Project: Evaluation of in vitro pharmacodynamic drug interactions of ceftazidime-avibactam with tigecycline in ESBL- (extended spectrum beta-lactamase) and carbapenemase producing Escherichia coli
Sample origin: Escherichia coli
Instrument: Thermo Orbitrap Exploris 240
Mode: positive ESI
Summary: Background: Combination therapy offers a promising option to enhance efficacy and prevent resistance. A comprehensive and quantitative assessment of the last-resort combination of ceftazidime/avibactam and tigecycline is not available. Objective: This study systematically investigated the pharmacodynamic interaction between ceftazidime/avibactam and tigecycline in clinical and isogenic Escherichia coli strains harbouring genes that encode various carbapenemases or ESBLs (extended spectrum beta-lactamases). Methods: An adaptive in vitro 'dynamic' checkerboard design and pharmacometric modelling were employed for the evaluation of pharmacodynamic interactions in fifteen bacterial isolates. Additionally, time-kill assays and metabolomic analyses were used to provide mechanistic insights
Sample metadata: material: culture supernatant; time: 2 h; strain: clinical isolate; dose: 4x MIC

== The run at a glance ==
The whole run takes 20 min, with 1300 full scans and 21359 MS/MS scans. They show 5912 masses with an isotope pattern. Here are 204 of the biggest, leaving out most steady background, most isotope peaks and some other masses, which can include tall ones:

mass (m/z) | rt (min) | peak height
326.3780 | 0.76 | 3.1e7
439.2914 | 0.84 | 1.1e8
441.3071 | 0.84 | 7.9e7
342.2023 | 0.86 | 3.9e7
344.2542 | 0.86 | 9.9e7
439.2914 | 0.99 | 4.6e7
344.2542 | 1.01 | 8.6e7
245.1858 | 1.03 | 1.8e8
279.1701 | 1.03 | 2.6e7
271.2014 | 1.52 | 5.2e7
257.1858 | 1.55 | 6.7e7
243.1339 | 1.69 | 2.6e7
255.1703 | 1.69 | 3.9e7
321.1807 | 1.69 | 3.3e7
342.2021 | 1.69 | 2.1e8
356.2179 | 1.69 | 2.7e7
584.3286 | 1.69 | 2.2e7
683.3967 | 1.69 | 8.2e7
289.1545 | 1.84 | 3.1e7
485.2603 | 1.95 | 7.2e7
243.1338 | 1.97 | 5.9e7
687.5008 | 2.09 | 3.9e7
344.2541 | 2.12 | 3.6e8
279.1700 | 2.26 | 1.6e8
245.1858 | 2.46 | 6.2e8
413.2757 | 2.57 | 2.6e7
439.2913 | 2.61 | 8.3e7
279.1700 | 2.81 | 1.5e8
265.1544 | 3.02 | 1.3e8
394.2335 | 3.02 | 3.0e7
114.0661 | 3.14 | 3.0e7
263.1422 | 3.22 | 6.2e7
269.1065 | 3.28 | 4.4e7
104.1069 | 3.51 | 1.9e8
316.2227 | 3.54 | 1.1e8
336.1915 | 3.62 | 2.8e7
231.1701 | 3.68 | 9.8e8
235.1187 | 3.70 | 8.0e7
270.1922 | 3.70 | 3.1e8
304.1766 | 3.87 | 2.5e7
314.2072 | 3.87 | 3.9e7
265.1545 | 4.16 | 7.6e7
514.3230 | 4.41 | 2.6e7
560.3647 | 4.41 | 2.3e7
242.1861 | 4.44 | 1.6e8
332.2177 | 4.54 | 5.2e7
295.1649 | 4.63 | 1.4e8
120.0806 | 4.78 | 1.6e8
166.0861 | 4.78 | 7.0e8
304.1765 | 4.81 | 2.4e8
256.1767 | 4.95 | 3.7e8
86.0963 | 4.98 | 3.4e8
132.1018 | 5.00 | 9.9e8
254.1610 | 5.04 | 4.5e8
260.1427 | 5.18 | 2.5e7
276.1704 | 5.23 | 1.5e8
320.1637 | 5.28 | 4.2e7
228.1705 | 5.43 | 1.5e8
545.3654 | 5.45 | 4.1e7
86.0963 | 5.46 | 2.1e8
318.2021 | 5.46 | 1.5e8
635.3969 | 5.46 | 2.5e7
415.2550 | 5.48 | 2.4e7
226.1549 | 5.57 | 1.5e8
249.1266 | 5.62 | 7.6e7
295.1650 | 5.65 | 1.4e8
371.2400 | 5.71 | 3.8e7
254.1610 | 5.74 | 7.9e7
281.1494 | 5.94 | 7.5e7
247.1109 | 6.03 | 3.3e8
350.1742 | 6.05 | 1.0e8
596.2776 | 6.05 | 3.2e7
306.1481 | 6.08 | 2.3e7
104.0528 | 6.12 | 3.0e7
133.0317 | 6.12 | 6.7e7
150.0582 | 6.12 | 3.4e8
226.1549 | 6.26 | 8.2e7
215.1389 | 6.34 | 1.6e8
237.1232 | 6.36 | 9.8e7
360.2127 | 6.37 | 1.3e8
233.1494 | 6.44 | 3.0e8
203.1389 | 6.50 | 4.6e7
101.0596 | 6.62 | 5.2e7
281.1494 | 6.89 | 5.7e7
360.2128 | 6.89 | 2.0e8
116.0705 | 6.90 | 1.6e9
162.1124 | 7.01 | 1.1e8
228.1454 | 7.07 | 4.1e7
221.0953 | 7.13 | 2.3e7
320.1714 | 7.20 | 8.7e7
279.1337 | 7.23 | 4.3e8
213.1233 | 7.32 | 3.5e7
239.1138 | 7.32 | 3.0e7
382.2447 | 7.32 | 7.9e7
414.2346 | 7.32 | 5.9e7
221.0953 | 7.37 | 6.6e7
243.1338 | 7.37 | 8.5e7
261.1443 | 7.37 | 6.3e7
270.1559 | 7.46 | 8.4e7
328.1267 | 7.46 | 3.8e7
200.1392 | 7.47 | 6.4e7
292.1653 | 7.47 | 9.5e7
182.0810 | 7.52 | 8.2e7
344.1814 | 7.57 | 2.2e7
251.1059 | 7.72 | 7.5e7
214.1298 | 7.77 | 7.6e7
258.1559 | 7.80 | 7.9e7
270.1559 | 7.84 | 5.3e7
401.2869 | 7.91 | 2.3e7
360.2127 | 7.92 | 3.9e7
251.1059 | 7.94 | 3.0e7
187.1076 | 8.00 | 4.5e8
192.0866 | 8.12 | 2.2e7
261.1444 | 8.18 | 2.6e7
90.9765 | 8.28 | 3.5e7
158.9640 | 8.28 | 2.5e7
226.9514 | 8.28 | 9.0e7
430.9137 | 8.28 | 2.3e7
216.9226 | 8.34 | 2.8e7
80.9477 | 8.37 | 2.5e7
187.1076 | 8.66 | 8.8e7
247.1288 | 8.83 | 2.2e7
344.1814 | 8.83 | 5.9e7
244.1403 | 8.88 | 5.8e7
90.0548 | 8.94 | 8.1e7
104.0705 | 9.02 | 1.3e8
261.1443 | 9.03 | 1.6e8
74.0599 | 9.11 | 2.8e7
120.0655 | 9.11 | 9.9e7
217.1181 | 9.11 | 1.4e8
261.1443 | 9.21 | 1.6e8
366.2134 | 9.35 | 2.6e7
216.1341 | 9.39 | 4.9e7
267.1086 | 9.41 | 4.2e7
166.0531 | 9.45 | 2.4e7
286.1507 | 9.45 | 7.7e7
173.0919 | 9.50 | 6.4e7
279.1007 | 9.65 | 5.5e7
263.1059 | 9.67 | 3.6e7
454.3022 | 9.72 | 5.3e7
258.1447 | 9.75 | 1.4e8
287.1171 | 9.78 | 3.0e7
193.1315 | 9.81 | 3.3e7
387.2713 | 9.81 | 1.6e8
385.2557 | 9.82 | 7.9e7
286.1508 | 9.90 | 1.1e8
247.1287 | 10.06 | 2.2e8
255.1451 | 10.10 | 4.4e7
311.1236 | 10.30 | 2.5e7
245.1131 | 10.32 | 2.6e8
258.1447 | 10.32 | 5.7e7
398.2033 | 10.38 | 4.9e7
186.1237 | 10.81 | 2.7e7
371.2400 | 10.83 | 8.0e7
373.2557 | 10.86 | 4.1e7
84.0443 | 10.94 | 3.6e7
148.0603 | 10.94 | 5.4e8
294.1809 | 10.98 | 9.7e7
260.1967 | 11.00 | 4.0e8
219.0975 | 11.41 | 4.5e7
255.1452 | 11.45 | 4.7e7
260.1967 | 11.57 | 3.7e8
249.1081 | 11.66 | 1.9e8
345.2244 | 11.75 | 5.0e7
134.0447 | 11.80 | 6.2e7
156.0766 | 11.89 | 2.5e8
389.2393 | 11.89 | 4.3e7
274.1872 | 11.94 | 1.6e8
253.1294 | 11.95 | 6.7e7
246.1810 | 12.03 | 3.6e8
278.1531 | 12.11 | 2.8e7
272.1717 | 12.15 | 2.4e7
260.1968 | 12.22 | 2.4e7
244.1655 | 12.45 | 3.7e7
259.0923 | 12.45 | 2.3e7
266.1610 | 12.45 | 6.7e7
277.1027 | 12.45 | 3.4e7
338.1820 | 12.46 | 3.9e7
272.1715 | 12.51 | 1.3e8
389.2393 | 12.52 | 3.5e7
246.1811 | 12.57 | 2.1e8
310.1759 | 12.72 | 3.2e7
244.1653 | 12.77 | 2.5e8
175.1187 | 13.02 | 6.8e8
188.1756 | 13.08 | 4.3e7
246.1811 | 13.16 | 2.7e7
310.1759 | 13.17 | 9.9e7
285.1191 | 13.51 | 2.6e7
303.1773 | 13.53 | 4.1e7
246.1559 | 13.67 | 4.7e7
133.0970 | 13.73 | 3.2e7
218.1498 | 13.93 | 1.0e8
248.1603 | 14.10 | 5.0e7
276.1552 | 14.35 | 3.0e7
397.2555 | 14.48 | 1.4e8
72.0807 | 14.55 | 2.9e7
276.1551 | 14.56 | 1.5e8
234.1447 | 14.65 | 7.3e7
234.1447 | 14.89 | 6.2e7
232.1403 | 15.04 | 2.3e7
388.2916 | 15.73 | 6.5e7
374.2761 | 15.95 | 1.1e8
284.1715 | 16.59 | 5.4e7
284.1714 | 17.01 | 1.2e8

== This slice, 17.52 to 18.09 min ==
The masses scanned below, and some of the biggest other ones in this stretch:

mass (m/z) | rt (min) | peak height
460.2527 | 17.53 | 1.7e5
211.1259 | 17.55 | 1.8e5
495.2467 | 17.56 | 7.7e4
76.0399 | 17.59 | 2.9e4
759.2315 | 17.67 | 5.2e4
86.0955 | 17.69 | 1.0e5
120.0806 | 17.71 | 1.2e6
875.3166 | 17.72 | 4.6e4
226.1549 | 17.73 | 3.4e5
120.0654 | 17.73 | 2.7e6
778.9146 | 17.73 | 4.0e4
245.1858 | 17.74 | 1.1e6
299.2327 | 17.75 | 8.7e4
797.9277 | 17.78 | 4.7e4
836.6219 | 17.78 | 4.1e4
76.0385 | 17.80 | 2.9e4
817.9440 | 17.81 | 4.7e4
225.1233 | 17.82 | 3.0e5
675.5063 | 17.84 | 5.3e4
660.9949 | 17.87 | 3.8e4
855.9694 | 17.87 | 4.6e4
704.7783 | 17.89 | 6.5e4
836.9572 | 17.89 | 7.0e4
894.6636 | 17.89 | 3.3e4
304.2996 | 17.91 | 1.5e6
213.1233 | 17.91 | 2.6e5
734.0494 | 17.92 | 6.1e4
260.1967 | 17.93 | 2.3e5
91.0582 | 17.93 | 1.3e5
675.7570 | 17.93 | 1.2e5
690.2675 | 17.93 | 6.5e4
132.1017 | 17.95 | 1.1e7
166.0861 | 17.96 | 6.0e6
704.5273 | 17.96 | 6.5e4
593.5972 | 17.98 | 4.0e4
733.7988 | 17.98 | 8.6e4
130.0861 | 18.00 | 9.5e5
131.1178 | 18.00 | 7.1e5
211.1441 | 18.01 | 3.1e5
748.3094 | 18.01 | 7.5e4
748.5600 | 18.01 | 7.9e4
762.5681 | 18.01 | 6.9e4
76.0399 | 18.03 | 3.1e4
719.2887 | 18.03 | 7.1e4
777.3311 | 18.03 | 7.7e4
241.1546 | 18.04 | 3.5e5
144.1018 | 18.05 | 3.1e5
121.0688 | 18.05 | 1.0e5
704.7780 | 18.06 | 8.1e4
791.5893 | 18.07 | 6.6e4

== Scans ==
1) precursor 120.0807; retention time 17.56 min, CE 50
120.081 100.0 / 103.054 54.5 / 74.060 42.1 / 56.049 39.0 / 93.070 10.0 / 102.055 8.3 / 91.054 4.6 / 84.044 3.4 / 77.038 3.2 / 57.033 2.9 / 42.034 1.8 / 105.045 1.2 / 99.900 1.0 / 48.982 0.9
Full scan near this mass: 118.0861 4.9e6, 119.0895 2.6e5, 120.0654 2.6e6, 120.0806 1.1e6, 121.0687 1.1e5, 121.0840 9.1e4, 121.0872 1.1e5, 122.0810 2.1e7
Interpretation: Ion formula C8H10N+; adduct and structure open. May be an in-source fragment. (p = 1.00).
Peak formulas, by exact mass:
  56.049: C3H6N+ loss of C5H4
  77.038: C6H5+ loss of C2H5N
  91.054: C7H7+ loss of CH3N
  93.070: C7H9+ loss of HCN
  103.054: C8H7+ loss of NH3
  120.081: C8H10N+ (precursor)

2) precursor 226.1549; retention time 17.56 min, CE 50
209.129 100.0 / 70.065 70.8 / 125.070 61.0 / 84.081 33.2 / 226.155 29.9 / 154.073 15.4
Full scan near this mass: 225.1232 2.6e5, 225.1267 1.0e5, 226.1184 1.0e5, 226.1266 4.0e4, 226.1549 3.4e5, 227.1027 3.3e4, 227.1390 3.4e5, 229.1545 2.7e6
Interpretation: C11H20N3O2+; most likely C11H19N3O2 as [M+H]+. No structure assigned. (p = 0.82). Class: Carboxylic acids and derivatives.
Peak formulas, by exact mass:
  70.065: C4H8N+
  84.081: C5H10N+
  125.070: C6H9N2O+
  154.073: C7H10N2O2+•
  209.129: C11H17N2O2+ loss of NH3
  226.155: C11H20N3O2+ (precursor)

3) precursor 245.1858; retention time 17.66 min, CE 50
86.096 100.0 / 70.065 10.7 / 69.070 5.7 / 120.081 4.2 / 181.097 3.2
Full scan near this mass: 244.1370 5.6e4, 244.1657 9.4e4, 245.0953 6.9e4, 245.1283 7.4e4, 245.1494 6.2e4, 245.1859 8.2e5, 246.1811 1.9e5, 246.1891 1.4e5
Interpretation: [M+H]+ of C12H24N2O3; a weak lead is H-Leu-Ile-OH, CCC(C)C(NC(=O)C(N)CC(C)C)C(=O)O or something close to it. (p = 0.58). Class: Carboxylic acids and derivatives.
Peak formulas, by exact mass:
  69.070: C5H9+
  70.065: C4H8N+
  86.096: C5H12N+
  120.081: C8H10N+

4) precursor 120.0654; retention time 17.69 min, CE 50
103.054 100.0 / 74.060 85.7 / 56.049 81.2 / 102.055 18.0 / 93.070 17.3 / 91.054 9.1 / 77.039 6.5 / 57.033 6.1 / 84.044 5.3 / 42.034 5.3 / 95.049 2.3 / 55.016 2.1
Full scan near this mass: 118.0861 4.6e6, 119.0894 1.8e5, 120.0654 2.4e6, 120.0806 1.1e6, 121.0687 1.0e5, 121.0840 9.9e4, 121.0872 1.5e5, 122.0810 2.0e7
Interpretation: Ion formula C4H10NO3+; adduct and structure open. (p = 1.00). Class: Carboxylic acids and derivatives.
Peak formulas, by exact mass:
  42.034: C2H4N+ loss of C2H6O3
  56.049: C3H6N+ loss of CH2O2 + H2O
  57.033: C3H5O+ loss of CH5NO2
  74.060: C3H8NO+ loss of CH2O2
  84.044: C4H6NO+ loss of 2 H2O
  102.055: C4H8NO2+ loss of H2O

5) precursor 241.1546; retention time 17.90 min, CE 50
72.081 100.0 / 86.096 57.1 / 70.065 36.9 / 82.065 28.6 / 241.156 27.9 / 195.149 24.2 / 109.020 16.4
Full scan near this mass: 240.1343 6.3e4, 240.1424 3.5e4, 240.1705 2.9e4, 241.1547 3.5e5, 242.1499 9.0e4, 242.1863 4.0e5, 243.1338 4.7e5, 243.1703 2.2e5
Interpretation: Ion formula C12H21N2O3+; adduct and structure open. (p = 1.00). Class: Carboxylic acids and derivatives.
Peak formulas, by exact mass:
  70.065: C4H8N+
  72.081: C4H10N+
  82.065: C5H8N+
  86.096: C5H12N+
  195.149: C11H19N2O+ loss of CH2O2
  241.156: C12H21N2O3+ (precursor)

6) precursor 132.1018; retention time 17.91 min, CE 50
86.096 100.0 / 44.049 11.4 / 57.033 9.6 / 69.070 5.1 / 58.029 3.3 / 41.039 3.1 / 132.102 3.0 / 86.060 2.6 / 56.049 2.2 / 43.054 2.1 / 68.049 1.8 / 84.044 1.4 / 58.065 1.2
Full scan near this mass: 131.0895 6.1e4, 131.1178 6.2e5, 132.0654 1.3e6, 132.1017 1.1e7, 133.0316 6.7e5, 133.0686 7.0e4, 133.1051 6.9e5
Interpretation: Formula C6H13NO2, ion [M+H]+. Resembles Leucine (CC(C)CC(N)C(=O)O) but not peak for peak; possibly an isomer. Could also be Norleucine (CCCCC(N)C(=O)O). Belongs to Organic acids and derivatives / Carboxylic acids and derivatives.
Peak formulas, by exact mass:
  41.039: C3H5+ loss of C3H9NO2
  43.054: C3H7+ loss of C3H7NO2
  44.049: C2H6N+ loss of C4H8O2
  69.070: C5H9+ loss of CH5NO2
  86.096: C5H12N+ loss of CH2O2
  132.102: C6H14NO2+ (precursor)

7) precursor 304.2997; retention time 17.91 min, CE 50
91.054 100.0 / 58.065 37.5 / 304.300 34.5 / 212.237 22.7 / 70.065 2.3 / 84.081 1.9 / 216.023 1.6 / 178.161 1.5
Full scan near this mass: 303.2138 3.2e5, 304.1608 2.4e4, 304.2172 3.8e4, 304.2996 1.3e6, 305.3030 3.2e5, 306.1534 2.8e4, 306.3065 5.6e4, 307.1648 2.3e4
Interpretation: Ion formula C21H38N+; adduct and structure open. (p = 1.00). Class: Benzene and substituted derivatives.
Peak formulas, by exact mass:
  58.065: C3H8N+
  91.054: C7H7+
  212.237: C14H30N+ loss of C7H8
  304.300: C21H38N+ (precursor)

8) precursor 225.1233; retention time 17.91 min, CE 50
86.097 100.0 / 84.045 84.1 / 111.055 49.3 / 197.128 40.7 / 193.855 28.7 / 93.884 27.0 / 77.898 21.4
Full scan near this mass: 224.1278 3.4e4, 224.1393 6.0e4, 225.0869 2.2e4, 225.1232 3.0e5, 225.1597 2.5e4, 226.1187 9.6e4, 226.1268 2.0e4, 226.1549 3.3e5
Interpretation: Ion formula C11H17N2O3+; adduct and structure open. (p = 1.00).
Peak formulas, by exact mass:
  84.045: C4H6NO+
  86.097: C5H12N+
  111.055: C5H7N2O+
  197.128: C10H17N2O2+ loss of CO

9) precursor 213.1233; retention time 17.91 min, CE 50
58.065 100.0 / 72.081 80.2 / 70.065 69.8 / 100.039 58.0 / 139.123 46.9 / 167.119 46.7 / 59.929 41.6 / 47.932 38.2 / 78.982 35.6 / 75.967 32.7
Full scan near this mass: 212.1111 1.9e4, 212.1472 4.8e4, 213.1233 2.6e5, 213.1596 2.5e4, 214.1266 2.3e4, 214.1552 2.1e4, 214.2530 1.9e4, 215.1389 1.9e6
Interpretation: Ion formula C10H17N2O3+; adduct and structure open. (p = 0.98).
Peak formulas, by exact mass:
  58.065: C3H8N+
  70.065: C4H8N+
  72.081: C4H10N+
  100.039: C4H6NO2+
  139.123: C8H15N2+ loss of C2H2O3
  167.119: C9H15N2O+ loss of CH2O2

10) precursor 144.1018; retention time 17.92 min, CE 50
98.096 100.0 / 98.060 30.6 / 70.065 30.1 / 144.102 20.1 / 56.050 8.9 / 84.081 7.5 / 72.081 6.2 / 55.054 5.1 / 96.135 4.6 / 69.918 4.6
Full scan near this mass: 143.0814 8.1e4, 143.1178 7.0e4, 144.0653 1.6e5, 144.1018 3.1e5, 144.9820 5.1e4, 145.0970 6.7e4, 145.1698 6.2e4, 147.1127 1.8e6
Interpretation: Ion formula C7H14NO2+; adduct and structure open. (p = 1.00).
Peak formulas, by exact mass:
  55.054: C4H7+ loss of C3H7NO2
  56.050: C3H6N+ loss of C4H8O2
  70.065: C4H8N+ loss of C3H6O2
  72.081: C4H10N+ loss of C3H4O2
  84.081: C5H10N+ loss of C2H4O2
  98.060: C5H8NO+ loss of C2H6O
  98.096: C6H12N+ loss of CH2O2
  144.102: C7H14NO2+ (precursor)

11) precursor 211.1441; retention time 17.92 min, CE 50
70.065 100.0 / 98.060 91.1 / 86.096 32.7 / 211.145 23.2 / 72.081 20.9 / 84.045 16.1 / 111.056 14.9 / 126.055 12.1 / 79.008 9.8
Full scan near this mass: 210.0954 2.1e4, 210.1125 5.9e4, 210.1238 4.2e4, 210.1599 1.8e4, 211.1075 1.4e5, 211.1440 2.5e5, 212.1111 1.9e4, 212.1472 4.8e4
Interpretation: Ion formula C11H19N2O2+; adduct and structure open. (p = 1.00). Class: Carboxylic acids and derivatives.
Peak formulas, by exact mass:
  70.065: C4H8N+
  72.081: C4H10N+
  84.045: C4H6NO+
  86.096: C5H12N+
  98.060: C5H8NO+
  111.056: C5H7N2O+
  126.055: C6H8NO2+ loss of C5H11N
  211.145: C11H19N2O2+ (precursor)

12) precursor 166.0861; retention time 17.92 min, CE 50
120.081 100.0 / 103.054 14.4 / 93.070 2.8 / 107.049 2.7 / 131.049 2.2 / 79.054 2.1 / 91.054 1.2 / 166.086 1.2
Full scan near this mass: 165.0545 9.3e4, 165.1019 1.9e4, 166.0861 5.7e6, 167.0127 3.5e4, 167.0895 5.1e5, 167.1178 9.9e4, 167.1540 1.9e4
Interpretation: [M+H]+ of Phenylalanine (C9H11NO2); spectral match. NC(Cc1ccccc1)C(=O)O. Compound class: Organic acids and derivatives > Carboxylic acids and derivatives.
Peak formulas, by exact mass:
  79.054: C6H7+ loss of C3H5NO2
  91.054: C7H7+ loss of C2H5NO2
  93.070: C7H9+ loss of C2H3NO2
  103.054: C8H7+ loss of CH5NO2
  107.049: C7H7O+ loss of C2H5NO
  120.081: C8H10N+ loss of CH2O2
  131.049: C9H7O+ loss of H2O + NH3
  166.086: C9H12NO2+ (precursor)

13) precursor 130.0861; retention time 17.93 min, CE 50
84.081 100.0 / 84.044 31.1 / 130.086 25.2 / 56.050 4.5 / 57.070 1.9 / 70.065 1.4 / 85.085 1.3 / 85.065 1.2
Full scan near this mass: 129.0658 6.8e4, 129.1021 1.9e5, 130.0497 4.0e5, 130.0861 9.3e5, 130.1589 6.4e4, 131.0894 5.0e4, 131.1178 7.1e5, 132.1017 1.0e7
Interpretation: Ion formula C6H12NO2+; adduct and structure open. (p = 1.00). Class: Carboxylic acids and derivatives.
Peak formulas, by exact mass:
  56.050: C3H6N+ loss of C3H6O2
  84.044: C4H6NO+ loss of C2H6O
  84.081: C5H10N+ loss of CH2O2
  130.086: C6H12NO2+ (precursor)

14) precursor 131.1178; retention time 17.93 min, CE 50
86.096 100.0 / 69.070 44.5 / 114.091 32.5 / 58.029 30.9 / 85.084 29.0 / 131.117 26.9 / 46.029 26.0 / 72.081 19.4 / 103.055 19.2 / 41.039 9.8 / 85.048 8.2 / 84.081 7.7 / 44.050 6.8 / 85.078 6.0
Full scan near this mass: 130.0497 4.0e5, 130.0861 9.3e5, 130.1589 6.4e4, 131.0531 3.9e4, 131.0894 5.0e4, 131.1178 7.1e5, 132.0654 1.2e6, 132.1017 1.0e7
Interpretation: C6H15N2O+; most likely C6H14N2O as [M+H]+. No structure assigned. (p = 0.97). Class: Carboxylic acids and derivatives.
Peak formulas, by exact mass:
  41.039: C3H5+ loss of C3H10N2O
  44.050: C2H6N+ loss of C4H9NO
  46.029: CH4NO+ loss of C5H11N
  58.029: C2H4NO+ loss of C4H11N
  69.070: C5H9+ loss of CH6N2O
  72.081: C4H10N+ loss of C2H5NO
  84.081: C5H10N+ loss of CH5NO
  86.096: C5H12N+ loss of CH3NO
  114.091: C6H12NO+ loss of NH3
  131.117: C6H15N2O+ (precursor)
Structure candidates for C6H14N2O [M+H]+, most likely first:
  N-(5-aminopentyl)formamide, NCCCCCNC=O: 45%
  something else: 55%

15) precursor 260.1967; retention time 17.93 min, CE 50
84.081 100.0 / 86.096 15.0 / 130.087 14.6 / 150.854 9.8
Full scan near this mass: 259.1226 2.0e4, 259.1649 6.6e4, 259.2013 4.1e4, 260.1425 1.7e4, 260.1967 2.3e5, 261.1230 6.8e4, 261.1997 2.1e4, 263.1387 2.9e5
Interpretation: C12H26N3O3+; most likely C12H25N3O3 as [M+H]+. No structure assigned. (p = 0.97). Class: Carboxylic acids and derivatives.
Peak formulas, by exact mass:
  84.081: C5H10N+
  86.096: C5H12N+
  130.087: C6H12NO2+
Structure candidates for C12H25N3O3 [M+H]+, most likely first:
  leucyllysine, CC(C)CC(N)C(=O)NC(CCCCN)C(=O)O: 10%
  2-amino-6-[(2-amino-4-methylpentanoyl)amino]hexanoic acid, CC(C)CC(N)C(=O)NCCCCC(N)C(=O)O: 5%
  something else: 85%

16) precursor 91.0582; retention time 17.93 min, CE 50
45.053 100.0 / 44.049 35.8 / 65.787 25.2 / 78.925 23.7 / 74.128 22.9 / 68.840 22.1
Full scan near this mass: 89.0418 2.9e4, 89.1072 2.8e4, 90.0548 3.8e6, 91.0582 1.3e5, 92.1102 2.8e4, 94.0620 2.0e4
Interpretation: Ion formula C3H8NO2+; adduct and structure open. The selected precursor is its M+1 isotope peak.

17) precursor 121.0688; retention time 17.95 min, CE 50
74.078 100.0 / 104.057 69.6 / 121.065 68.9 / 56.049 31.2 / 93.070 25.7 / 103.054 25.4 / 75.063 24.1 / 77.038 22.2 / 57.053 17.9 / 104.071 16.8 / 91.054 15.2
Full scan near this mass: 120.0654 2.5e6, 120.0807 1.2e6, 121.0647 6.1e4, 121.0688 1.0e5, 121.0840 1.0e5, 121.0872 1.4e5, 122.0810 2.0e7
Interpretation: Ion formula C4H10NO3+; adduct and structure open. The selected precursor is its M+1 isotope peak. The spectrum may be mixed.

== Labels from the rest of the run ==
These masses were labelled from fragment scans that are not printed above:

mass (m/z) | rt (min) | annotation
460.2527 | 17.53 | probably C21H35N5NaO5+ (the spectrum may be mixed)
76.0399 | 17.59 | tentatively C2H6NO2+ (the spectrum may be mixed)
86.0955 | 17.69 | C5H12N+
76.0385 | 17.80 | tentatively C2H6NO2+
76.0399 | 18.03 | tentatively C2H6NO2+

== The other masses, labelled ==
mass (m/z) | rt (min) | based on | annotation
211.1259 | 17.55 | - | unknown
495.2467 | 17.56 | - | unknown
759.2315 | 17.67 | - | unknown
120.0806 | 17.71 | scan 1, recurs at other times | C8H10N+ (perhaps background, or a peak's tail)
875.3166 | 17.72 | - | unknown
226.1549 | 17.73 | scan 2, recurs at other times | probably C11H19N3O2 [M+H]+ (perhaps background, or a peak's tail)
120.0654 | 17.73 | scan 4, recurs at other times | C4H10NO3+ (perhaps background, or a peak's tail)
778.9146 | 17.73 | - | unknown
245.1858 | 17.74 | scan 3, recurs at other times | tentatively H-Leu-Ile-OH or an isomer, C12H24N2O3 [M+H]+ (perhaps background, or a peak's tail)
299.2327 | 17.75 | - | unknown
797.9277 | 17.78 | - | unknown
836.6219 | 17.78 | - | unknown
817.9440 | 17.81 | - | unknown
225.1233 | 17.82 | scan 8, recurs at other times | C11H17N2O3+ (perhaps background, or a peak's tail)
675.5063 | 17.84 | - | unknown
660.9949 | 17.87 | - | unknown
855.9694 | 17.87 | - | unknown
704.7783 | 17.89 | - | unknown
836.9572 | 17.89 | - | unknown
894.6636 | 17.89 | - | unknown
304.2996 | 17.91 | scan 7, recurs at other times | C21H38N+ (perhaps background, or a peak's tail)
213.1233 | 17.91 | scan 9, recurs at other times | C10H17N2O3+ (perhaps background, or a peak's tail)
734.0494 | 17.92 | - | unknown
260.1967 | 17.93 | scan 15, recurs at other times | probably C12H25N3O3 [M+H]+ (perhaps background, or a peak's tail)
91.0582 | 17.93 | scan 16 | perhaps an isotope peak of C3H8NO2+
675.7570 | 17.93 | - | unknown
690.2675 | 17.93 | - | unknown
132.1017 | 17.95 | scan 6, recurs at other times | tentatively Leucine or an isomer, C6H13NO2 [M+H]+ (perhaps background, or a peak's tail)
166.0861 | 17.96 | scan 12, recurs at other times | putatively Phenylalanine, C9H11NO2 [M+H]+ (perhaps background, or a peak's tail)
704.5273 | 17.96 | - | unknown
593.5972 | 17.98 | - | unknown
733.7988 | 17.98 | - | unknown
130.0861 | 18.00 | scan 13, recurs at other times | C6H12NO2+ (perhaps background, or a peak's tail)
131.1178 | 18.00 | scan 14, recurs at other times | probably C6H14N2O [M+H]+ (perhaps background, or a peak's tail)
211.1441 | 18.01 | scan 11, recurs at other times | C11H19N2O2+ (perhaps background, or a peak's tail)
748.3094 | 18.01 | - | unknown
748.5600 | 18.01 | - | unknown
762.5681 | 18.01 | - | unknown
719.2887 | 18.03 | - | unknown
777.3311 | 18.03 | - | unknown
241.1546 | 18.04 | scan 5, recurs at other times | C12H21N2O3+ (perhaps background, or a peak's tail)
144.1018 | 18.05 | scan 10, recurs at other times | C7H14NO2+ (perhaps background, or a peak's tail)
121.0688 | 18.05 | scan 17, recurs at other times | perhaps an isotope peak of C4H10NO3+ (perhaps background, or a peak's tail)
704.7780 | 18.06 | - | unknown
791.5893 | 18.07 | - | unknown